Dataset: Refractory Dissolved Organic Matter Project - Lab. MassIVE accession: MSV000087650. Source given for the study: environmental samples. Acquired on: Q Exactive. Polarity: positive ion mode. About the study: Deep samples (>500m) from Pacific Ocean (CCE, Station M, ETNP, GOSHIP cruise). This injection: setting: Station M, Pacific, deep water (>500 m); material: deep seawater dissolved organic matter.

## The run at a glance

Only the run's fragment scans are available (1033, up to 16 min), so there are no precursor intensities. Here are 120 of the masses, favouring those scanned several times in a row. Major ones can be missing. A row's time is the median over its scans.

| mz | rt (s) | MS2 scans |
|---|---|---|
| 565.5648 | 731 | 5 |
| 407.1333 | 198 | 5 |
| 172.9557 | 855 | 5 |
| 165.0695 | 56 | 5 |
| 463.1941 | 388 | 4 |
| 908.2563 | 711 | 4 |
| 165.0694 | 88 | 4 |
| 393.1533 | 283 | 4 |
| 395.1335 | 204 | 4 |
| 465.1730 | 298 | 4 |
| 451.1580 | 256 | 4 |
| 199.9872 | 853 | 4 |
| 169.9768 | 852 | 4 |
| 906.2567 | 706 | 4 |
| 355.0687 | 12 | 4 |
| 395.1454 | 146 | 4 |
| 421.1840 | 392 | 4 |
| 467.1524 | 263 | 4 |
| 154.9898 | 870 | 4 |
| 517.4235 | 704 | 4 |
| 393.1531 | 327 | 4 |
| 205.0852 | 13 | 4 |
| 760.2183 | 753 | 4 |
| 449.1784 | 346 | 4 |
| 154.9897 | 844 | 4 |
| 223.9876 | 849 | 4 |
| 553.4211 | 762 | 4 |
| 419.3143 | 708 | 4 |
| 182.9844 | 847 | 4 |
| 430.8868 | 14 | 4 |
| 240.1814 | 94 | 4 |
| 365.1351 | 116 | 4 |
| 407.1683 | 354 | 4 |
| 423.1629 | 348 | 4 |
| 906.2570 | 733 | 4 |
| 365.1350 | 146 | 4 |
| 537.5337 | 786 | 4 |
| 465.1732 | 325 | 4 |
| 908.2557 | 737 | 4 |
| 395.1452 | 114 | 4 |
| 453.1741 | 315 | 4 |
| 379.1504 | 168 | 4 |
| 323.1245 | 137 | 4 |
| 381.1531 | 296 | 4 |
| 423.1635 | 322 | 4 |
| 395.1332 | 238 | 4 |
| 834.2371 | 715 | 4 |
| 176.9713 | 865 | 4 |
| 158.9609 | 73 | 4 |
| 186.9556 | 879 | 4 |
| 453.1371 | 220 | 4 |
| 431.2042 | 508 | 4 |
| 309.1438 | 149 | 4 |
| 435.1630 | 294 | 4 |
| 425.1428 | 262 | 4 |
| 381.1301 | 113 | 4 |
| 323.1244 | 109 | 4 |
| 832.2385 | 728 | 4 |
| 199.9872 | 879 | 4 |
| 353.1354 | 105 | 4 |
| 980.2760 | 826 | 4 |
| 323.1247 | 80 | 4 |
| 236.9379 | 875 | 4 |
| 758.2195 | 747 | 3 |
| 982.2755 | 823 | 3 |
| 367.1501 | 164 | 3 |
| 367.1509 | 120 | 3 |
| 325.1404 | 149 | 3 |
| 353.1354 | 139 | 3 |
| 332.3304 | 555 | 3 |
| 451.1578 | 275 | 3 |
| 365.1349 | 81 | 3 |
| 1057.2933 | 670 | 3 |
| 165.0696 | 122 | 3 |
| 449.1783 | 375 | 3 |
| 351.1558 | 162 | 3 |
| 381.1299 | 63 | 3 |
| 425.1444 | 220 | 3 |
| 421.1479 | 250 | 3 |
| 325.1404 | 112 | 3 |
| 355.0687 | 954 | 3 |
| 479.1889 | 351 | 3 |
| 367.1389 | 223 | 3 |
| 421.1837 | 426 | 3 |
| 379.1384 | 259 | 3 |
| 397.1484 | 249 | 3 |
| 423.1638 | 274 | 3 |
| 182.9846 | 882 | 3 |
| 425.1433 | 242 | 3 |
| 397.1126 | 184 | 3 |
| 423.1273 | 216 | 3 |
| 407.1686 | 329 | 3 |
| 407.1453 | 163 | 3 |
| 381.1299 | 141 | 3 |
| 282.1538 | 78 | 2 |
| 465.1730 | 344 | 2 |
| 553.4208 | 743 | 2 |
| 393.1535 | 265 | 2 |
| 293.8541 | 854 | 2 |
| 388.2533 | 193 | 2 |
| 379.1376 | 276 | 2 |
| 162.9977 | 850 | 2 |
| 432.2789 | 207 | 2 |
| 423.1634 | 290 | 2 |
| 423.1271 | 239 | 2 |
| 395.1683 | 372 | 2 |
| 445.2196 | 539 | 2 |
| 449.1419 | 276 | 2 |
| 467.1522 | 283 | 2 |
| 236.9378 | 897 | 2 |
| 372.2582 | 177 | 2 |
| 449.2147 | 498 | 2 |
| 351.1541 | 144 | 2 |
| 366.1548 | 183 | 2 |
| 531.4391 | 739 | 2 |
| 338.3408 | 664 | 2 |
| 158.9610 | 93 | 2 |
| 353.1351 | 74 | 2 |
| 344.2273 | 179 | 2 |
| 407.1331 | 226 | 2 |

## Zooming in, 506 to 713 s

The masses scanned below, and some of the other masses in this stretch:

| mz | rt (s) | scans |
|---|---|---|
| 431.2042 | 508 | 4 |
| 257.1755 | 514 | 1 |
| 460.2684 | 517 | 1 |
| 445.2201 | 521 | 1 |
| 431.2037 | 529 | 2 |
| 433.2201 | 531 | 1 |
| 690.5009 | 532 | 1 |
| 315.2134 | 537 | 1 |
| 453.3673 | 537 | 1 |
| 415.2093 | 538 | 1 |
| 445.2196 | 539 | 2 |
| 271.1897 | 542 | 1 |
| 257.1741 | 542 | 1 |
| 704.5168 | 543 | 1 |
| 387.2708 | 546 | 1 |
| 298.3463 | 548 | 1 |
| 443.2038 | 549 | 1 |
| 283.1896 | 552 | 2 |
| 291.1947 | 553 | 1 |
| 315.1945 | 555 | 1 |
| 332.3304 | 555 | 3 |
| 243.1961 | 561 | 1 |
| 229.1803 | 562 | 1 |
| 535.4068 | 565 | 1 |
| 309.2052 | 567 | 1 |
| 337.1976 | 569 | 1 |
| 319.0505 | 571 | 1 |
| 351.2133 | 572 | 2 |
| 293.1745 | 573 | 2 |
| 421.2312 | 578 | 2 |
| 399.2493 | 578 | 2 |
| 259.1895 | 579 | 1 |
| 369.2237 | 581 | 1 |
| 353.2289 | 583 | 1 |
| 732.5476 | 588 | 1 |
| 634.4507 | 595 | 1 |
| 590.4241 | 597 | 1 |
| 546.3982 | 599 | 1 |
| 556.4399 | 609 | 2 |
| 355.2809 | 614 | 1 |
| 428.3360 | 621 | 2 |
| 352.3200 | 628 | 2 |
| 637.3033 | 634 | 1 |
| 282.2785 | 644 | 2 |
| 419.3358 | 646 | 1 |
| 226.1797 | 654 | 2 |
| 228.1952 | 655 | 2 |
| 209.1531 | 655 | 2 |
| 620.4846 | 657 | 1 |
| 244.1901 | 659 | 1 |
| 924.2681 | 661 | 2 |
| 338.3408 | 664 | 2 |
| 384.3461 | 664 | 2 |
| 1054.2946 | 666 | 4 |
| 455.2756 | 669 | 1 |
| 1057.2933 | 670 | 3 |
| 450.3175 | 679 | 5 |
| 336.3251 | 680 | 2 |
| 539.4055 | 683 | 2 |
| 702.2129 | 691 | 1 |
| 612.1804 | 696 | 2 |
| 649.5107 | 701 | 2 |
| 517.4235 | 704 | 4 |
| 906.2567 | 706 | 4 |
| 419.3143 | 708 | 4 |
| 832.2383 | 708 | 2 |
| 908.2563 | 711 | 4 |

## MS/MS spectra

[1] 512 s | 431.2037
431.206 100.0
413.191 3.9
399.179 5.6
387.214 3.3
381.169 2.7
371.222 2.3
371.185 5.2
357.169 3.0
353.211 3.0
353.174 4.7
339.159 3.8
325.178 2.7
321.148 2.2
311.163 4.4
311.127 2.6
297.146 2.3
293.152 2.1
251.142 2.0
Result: Mass differences fit H2O to 413.191, CO2 to 387.214. Ranked ion formulas (unconfirmed): C24H31O7+, score 0.61. Top candidate: [M+H]+ of C24H30O7. Assuming C24H31O7+: assigned ions: 399.179 C23H27O6+, 387.214 C23H31O5+, 381.169 C23H25O5+, 371.185 C22H27O5+, 357.169 C21H25O5+, 353.174 C22H25O4+, 325.178 C21H25O3+, 311.163 C20H23O3+, 311.127 C19H19O4+, 297.146 C19H21O3+, 293.152 C20H21O2+, 251.142 C18H19O+. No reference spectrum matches.

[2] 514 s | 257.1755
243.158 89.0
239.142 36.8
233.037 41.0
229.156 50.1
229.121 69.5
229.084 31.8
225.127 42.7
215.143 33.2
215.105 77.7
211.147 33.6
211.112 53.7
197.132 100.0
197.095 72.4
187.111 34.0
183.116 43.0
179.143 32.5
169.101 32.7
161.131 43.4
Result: No confident formula. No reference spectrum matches.

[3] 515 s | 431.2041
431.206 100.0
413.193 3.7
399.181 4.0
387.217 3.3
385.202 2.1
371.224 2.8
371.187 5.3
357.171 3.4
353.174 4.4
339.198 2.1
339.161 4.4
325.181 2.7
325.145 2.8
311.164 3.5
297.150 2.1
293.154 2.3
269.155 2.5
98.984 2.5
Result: Ion formula probably C24H31O7+. A better scan would help confirm this.

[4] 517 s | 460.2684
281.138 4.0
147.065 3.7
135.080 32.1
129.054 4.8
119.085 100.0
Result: Ion formula probably C26H38NO6+. A better scan would help confirm this.
Peak assignments:
- 119.085 C9H11+
- 129.054 C6H9O3+
- 135.080 C9H11O+

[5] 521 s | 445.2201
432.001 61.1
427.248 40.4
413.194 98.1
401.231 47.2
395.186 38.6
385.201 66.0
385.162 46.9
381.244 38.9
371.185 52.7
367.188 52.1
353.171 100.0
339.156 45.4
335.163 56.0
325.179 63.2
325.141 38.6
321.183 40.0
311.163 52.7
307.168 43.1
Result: Mass differences fit CO2 to 401.231. No confident formula. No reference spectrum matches.

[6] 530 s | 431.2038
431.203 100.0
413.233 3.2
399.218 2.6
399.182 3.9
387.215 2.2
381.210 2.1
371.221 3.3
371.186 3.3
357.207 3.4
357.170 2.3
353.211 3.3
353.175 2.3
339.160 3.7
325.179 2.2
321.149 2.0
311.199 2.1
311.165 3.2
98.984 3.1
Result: Ion formula probably C24H31O7+. A better scan would help confirm this.

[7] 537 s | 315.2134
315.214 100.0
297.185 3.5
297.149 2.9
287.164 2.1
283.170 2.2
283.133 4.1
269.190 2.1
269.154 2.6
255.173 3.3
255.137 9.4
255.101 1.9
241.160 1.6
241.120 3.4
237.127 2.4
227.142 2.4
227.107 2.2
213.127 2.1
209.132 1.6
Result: No confident formula. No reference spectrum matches.

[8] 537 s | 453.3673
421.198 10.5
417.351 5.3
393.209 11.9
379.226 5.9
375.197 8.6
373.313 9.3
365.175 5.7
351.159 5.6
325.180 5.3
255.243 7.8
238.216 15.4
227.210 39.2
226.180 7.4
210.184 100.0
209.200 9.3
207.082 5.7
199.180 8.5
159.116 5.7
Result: Ion formula probably C26H49N2O4+.
Peak assignments:
- 159.116 C12H15+
- 199.180 C11H23N2O+
- 209.200 C13H25N2+
- 210.184 C13H24NO+
- 226.180 C13H24NO2+
- 227.210 C13H27N2O+
- 238.216 C15H28NO+
- 255.243 C15H31N2O+

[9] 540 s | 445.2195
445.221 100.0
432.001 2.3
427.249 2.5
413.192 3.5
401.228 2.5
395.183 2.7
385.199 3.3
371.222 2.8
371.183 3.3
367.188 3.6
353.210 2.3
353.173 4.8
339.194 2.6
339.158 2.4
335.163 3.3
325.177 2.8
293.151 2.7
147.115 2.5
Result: Mass differences fit CH4O to 413.192, C2H4O2 to 385.199. No confident formula. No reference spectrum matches.

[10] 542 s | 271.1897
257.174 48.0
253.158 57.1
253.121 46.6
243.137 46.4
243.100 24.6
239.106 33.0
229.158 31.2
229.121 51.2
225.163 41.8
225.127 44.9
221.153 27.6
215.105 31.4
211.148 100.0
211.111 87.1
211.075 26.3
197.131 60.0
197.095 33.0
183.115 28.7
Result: Composition C15H27O4+; not identified further. Another ion of the same compound would help confirm this.

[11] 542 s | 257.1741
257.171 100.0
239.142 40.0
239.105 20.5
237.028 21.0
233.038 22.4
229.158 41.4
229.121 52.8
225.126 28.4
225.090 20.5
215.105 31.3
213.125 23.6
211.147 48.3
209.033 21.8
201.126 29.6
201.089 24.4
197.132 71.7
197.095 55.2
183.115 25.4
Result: Ion formula probably C14H25O4+. This spectrum alone may not be enough to confirm it.

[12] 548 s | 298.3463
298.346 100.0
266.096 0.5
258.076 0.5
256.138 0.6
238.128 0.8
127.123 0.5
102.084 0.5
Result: Ion formula probably C20H44N+.

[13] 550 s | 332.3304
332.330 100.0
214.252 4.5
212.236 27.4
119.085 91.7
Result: Likely dodecyl-[(4-ethylphenyl)methyl]-dimethylazanium, CCCCCCCCCCCC[N+](C)(C)Cc1ccc(CC)cc1 or a close isomer (C23H42N, [M]+).
Peak assignments:
- 119.085 C9H11+
- 212.236 C14H30N+
- 214.252 C14H32N+
- 332.330 precursor

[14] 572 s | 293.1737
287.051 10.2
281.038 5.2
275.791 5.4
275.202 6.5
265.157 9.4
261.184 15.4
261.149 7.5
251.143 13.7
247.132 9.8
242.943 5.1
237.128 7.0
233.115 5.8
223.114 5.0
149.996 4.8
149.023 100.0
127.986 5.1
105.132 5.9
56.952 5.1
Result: C17H25O4+; most likely C17H24O4 as [M+H]+. No structure assigned.
Chance of each structure for C17H24O4 [M+H]+:
- monoisononyl phthalate, CC(C)CCCCCCOC(=O)c1ccccc1C(=O)O 0.08
- 2-(3-methyloctan-4-yloxycarbonyl)benzoic acid, CCCCC(OC(=O)c1ccccc1C(=O)O)C(C)CC 0.03
- none of these 0.89
Peak assignments:
- 149.023 C8H5O3+
- 247.132 C15H19O3+

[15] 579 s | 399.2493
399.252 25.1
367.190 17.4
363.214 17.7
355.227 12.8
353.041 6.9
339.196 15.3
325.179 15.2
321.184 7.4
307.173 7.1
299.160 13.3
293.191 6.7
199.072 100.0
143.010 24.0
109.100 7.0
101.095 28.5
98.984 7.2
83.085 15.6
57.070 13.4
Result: Tentatively Tri(butoxyethyl)phosphate, CCCCOCCOP(=O)(OCCOCCCC)OCCOCCCC (C18H39O7P, [M+H]+).
Chance of each structure for C18H39O7P [M+H]+:
- Tri(butoxyethyl)phosphate, CCCCOCCOP(=O)(OCCOCCCC)OCCOCCCC 0.61
- tris[2-(2-methylpropoxy)ethyl] phosphate, CC(C)COCCOP(=O)(OCCOCC(C)C)OCCOCC(C)C 0.05
- none of these 0.34
Peak assignments:
- 57.070 C4H9+
- 83.085 C6H11+
- 98.984 H4O4P+
- 101.095 C6H13O+
- 109.100 C8H13+
- 143.010 C2H8O5P+
- 199.072 C6H16O5P+
- 299.160 C12H28O6P+
- 399.252 precursor

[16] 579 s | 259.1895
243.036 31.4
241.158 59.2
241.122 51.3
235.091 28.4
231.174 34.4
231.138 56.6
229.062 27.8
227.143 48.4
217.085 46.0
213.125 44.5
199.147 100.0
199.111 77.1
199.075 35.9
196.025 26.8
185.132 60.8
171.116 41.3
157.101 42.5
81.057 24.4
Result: No confident formula. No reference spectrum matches.

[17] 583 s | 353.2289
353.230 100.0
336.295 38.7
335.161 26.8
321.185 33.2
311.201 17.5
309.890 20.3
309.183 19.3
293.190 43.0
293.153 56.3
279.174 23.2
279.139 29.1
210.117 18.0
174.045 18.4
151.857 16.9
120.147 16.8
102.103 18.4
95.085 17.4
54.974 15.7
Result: Ion formula probably C18H34NaO5+. Another ion of the same compound would help confirm this.

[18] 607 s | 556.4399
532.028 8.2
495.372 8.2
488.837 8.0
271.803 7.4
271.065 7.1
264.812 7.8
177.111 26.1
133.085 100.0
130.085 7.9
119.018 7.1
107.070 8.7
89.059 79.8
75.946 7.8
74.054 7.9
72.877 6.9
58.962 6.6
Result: Likely Octaethylene glycol monododecyl ether, CCCCCCCCCCCCOCCOCCOCCOCCOCCOCCOCCOCCO or a close isomer (C28H58O9, [M+NH4]+).
Peak assignments:
- 89.059 C4H9O2+
- 107.070 C4H11O3+
- 133.085 C6H13O3+
- 177.111 C8H17O4+

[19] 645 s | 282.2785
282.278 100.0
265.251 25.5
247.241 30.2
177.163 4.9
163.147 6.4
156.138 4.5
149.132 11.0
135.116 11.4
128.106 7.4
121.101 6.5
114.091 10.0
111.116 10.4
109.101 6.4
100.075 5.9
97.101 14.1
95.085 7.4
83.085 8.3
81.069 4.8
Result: Tentatively the lipid FA 18:1 amide (C18H35NO, [M+H]+).
Peak assignments:
- 81.069 C6H9+
- 83.085 C6H11+
- 95.085 C7H11+
- 97.101 C7H13+
- 100.075 C5H10NO+
- 109.101 C8H13+
- 111.116 C8H15+
- 114.091 C6H12NO+
- 121.101 C9H13+
- 128.106 C7H14NO+
- 135.116 C10H15+
- 149.132 C11H17+
- 156.138 C9H18NO+
- 247.241 C18H31+
- 265.251 C18H33O+
- 282.278 precursor

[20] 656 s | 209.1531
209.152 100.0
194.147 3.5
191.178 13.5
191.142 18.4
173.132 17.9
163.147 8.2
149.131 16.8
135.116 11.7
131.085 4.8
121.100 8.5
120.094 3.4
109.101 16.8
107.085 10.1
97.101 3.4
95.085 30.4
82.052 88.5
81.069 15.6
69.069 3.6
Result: Composition C13H21O2+; not identified further.
Peak assignments:
- 69.069 C5H9+
- 81.069 C6H9+
- 95.085 C7H11+
- 107.085 C8H11+
- 109.101 C8H13+
- 121.100 C9H13+
- 131.085 C10H11+
- 135.116 C10H15+
- 149.131 C11H17+
- 163.147 C12H19+
- 173.132 C13H17+
- 191.142 C13H19O+
- 209.152 precursor

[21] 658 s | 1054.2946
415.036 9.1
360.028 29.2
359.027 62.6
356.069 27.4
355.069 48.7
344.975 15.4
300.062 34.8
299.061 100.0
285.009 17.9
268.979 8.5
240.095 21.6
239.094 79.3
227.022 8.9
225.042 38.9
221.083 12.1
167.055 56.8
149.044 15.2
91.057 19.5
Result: Reads as siloxane background ion.

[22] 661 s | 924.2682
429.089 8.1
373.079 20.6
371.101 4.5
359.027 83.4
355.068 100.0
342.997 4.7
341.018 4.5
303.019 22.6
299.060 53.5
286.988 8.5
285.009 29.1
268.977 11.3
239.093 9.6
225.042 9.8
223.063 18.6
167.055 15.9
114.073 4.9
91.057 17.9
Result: Reads as siloxane background ion.

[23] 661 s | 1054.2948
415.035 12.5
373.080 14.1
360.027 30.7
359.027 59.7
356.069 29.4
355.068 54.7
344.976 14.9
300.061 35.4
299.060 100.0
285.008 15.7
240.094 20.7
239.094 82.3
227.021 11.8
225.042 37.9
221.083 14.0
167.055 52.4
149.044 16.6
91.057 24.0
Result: Reads as siloxane background ion.

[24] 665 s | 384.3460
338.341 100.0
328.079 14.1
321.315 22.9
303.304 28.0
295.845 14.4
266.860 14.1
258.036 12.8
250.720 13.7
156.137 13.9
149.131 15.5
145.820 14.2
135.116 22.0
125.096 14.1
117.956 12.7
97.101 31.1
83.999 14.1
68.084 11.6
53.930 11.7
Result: Composition C23H46NO3+; not identified further.

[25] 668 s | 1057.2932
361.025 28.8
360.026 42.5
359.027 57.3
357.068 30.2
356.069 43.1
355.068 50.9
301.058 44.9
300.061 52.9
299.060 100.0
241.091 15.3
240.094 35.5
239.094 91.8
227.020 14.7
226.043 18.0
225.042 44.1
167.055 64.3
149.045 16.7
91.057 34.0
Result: Reads as siloxane background ion.

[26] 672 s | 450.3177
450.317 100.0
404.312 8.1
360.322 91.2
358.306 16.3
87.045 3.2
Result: Ranked ion formulas (unconfirmed): C24H45NNaO5+, score 0.15. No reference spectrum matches.

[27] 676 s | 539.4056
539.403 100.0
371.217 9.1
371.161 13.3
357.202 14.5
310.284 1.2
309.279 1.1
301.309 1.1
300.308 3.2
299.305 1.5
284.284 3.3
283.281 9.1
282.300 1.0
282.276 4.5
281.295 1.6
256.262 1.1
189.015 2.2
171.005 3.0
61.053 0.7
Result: Composition C33H56NaO4+; not identified further. A better scan would help confirm this.

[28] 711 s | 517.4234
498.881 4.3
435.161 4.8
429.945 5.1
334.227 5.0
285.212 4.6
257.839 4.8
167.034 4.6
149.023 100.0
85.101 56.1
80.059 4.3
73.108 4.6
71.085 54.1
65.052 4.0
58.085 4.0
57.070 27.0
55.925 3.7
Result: Ion formula probably C33H57O4+.
Peak assignments:
- 57.070 C4H9+
- 71.085 C5H11+
- 85.101 C6H13+
- 149.023 C8H5O3+
- 167.034 C8H7O4+

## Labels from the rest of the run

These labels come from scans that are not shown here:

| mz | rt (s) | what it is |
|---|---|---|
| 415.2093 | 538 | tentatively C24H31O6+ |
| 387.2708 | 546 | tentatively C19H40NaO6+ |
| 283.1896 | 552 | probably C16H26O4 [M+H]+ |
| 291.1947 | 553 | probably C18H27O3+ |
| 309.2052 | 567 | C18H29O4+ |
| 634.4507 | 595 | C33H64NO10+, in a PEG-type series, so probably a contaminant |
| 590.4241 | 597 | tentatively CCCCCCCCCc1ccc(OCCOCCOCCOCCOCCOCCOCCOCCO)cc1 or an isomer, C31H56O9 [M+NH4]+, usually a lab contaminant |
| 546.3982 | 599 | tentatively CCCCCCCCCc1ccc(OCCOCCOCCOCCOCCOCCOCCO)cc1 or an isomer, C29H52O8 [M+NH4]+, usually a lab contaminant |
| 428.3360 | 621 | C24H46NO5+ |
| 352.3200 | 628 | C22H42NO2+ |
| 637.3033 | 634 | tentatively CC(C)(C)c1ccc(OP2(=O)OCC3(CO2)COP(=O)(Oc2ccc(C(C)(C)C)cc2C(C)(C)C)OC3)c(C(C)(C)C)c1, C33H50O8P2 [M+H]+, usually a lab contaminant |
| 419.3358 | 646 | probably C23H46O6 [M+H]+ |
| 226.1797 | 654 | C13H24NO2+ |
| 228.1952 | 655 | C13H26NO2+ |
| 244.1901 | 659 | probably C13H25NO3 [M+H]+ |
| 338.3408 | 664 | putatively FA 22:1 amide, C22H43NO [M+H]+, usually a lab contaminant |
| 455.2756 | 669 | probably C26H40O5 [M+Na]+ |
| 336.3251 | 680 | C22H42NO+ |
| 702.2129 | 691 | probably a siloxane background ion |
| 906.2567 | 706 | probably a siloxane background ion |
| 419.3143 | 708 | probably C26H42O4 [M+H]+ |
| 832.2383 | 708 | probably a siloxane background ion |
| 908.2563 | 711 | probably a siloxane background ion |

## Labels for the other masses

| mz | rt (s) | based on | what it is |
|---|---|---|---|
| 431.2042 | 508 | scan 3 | tentatively C24H31O7+ |
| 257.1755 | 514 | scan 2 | unknown |
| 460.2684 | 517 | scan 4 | tentatively C26H38NO6+ |
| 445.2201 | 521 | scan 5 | unknown |
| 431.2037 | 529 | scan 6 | tentatively C24H31O7+ |
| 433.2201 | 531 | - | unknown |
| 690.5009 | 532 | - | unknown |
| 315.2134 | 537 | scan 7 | unknown |
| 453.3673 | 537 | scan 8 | tentatively C26H49N2O4+ |
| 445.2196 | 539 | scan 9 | unknown |
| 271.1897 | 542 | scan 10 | probably C15H27O4+ |
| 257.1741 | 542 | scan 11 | tentatively C14H25O4+ |
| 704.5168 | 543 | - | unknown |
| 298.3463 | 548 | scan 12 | tentatively C20H44N+ |
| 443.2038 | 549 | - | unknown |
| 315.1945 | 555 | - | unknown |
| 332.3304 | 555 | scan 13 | likely dodecyl-[(4-ethylphenyl)methyl]-dimethylazanium or an isomer, C23H42N [M]+, usually a lab contaminant |
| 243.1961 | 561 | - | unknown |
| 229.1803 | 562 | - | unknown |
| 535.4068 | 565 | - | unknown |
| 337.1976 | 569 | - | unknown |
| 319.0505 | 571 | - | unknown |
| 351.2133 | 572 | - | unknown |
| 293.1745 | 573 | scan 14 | probably C17H24O4 [M+H]+ |
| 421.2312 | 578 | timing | probably [M+Na]+ of the molecule that gives 399.2493 (tentatively Tri(butoxyethyl)phosphate), usually a lab contaminant |
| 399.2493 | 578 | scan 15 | tentatively Tri(butoxyethyl)phosphate, C18H39O7P [M+H]+, usually a lab contaminant |
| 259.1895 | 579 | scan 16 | unknown |
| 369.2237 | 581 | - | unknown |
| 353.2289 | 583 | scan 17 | tentatively C18H34NaO5+ |
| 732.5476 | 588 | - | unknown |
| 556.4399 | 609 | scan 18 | likely Octaethylene glycol monododecyl ether or an isomer, C28H58O9 [M+NH4]+, usually a lab contaminant |
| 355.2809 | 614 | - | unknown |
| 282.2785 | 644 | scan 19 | tentatively FA 18:1 amide, C18H35NO [M+H]+, usually a lab contaminant |
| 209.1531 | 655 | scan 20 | C13H21O2+ |
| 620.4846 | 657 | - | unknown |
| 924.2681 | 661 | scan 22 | probably a siloxane background ion |
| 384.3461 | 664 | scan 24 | probably C23H46NO3+ |
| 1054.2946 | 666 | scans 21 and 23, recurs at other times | probably a siloxane background ion (perhaps background, or a peak's tail) |
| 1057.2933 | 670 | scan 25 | probably a siloxane background ion |
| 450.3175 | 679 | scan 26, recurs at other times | unknown (perhaps background, or a peak's tail) |
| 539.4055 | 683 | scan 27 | probably C33H56NaO4+ |
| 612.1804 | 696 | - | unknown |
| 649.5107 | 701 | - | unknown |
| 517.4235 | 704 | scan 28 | tentatively C33H57O4+ |

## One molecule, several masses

- At 578 s, 2 masses probably come from one molecule, tentatively Tri(butoxyethyl)phosphate (C18H39O7P), usually a lab contaminant: 399.2493 [M+H]+ and 421.2312 [M+Na]+.